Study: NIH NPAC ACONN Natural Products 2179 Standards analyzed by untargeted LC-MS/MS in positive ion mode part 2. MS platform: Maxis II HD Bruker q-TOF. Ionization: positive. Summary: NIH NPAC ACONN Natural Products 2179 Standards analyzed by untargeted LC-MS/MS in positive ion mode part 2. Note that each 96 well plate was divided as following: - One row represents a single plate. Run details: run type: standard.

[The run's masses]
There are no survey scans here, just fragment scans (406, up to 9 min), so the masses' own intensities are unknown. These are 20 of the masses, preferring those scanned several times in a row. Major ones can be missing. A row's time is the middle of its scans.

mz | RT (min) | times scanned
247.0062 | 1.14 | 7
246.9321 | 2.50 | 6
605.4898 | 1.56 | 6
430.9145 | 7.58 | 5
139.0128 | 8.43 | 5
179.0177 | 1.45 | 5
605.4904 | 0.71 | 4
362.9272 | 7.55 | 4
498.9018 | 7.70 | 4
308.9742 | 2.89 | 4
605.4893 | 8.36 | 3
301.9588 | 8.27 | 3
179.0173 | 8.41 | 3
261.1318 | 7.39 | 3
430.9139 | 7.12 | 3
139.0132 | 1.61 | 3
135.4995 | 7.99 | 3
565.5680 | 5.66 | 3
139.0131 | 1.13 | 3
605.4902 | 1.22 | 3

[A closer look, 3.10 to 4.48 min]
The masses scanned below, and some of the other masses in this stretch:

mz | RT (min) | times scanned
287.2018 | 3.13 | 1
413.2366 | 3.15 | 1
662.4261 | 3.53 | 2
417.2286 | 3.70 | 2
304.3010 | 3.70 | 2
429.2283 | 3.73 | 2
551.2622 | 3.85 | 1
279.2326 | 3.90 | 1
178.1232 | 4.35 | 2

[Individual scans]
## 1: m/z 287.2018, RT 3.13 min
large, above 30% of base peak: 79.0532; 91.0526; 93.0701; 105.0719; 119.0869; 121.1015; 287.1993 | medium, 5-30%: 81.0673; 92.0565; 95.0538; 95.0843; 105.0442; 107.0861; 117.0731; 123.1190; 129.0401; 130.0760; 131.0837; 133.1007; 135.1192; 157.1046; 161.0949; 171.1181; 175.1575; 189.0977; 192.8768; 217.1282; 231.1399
The ion is C19H27O2+. Confidence 0.90.

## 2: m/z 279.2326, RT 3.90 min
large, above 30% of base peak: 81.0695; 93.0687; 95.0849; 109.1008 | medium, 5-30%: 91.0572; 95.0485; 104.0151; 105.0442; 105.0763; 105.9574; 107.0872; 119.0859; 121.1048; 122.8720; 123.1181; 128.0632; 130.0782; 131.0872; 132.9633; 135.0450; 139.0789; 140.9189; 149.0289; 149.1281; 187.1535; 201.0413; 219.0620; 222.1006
The ion is C18H31O2+. Confidence 0.97.

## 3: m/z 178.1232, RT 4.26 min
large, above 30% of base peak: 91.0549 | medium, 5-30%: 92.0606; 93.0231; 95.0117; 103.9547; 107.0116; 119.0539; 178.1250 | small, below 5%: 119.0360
The ion is C11H16NO+. Confidence 0.99.
Candidates for C11H16NO [M]+, with the chance of each: 25% (2-formylphenyl)methyl-trimethylazanium, C[N+](C)(C)Cc1ccccc1C=O; 25% (4-formylphenyl)methyl-trimethylazanium, C[N+](C)(C)Cc1ccc(C=O)cc1; 5% trimethyl-(2-oxo-1-phenylethyl)azanium, C[N+](C)(C)C(C=O)c1ccccc1; 5% trimethyl(phenacyl)azanium, C[N+](C)(C)CC(=O)c1ccccc1; 40% something else

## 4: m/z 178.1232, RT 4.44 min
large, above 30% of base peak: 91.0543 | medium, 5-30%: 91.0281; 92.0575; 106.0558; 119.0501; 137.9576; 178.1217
The ion is C11H16NO+. Confidence 0.99.
Candidates for C11H16NO [M]+, with the chance of each: 26% (2-formylphenyl)methyl-trimethylazanium, C[N+](C)(C)Cc1ccccc1C=O; 25% (4-formylphenyl)methyl-trimethylazanium, C[N+](C)(C)Cc1ccc(C=O)cc1; 5% trimethyl-(2-oxo-1-phenylethyl)azanium, C[N+](C)(C)C(C=O)c1ccccc1; 5% trimethyl(phenacyl)azanium, C[N+](C)(C)CC(=O)c1ccccc1; 39% something else

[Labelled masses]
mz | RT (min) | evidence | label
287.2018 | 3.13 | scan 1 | C19H27O2+
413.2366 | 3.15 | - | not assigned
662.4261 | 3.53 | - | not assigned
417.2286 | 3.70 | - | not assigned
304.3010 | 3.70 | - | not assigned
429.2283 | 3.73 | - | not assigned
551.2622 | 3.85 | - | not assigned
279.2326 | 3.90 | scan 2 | C18H31O2+
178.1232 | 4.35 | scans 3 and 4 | C11H16NO+